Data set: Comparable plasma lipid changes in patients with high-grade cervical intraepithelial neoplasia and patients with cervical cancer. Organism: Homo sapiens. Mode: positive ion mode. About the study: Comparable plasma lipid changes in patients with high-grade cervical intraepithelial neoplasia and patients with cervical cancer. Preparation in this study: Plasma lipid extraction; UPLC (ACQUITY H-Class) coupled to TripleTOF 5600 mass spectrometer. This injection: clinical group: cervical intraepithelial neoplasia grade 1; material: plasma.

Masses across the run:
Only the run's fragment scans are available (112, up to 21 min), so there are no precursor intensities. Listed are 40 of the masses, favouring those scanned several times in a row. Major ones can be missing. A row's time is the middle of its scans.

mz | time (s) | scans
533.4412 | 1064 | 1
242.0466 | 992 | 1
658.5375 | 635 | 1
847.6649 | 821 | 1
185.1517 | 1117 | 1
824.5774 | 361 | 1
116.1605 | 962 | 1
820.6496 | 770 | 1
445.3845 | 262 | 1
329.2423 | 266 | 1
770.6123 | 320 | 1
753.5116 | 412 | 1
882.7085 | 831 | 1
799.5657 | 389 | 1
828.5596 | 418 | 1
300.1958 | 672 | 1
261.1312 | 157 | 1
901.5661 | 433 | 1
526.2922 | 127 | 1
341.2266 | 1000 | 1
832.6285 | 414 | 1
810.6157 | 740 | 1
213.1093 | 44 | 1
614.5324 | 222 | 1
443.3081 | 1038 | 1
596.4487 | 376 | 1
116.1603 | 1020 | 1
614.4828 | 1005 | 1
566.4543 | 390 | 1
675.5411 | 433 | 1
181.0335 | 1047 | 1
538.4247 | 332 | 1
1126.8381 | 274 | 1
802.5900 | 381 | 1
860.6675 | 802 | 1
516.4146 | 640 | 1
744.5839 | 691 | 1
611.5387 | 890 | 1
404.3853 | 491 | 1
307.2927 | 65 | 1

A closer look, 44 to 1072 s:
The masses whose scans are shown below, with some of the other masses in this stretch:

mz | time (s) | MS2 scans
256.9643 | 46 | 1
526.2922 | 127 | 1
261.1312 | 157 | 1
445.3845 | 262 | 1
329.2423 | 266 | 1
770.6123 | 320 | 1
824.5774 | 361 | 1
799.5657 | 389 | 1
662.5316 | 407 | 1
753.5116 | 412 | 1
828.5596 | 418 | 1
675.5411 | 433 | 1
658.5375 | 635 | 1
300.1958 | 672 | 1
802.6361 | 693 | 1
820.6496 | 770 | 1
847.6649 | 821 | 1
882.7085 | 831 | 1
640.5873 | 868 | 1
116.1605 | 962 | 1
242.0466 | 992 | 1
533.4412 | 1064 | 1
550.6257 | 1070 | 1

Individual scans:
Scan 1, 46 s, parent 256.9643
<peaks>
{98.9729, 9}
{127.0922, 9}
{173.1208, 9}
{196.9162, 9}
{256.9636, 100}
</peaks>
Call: Likely inorganic or metal-containing ion.

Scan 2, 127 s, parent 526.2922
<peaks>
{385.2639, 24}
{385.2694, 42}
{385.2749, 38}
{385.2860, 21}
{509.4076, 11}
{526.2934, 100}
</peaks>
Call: Ion formula probably C27H45NO7P+. Likely class: Glycerophospholipids.
Peaks:
385.2749 = C25H37O3+
385.2860 = C22H42O3P+
526.2934 = precursor

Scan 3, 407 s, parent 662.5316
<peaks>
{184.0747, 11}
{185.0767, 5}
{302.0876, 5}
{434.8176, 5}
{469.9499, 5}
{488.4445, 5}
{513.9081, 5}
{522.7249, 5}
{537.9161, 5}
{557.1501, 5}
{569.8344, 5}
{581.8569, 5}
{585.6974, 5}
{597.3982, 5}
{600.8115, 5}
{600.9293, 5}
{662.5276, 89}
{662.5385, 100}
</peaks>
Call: Ion formula probably C36H74N2O6P+. The selected precursor is its M+1 isotope peak.

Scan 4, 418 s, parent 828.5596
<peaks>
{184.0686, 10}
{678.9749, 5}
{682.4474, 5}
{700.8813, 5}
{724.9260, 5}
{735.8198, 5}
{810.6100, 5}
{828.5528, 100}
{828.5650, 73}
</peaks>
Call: Ion formula probably C48H79NO8P+.

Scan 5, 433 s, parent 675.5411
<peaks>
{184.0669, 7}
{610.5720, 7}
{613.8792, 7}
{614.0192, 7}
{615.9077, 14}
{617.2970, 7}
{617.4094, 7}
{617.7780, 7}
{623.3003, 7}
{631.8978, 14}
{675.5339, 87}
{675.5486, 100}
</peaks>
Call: Ion formula probably C37H76N2O6P+. This scan alone may not settle the call.

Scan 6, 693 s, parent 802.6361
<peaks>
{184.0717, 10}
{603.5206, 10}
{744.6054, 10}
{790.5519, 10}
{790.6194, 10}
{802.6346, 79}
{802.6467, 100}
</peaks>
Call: Likely formula C45H88NO8P ([M+H]+, ion C45H89NO8P+).
Peaks:
184.0717 = C5H15NO4P+
802.6346 = precursor

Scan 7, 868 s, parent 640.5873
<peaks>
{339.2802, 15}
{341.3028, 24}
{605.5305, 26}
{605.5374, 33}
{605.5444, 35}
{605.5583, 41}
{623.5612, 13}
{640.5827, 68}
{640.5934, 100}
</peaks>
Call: Ion formula C39H78NO5+; adduct and structure open.

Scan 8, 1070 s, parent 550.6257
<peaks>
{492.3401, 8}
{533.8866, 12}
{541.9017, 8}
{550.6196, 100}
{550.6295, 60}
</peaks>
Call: Likely inorganic or metal-containing ion.

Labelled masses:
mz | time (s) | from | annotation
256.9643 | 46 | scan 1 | probably an inorganic or metal-containing ion
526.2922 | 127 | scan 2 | tentatively C27H45NO7P+
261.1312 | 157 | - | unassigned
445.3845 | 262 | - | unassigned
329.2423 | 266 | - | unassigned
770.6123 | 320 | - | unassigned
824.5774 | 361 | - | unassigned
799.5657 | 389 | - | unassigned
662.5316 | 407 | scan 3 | perhaps an isotope peak of C36H74N2O6P+
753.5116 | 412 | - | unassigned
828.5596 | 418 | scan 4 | tentatively C48H79NO8P+
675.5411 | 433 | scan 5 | tentatively C37H76N2O6P+
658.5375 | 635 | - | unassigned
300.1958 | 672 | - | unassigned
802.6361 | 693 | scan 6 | probably C45H88NO8P [M+H]+
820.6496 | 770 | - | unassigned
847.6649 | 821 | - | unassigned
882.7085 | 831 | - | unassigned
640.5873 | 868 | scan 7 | probably C39H78NO5+
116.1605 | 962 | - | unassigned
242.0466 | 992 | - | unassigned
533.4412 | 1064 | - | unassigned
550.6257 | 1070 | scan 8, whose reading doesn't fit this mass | unassigned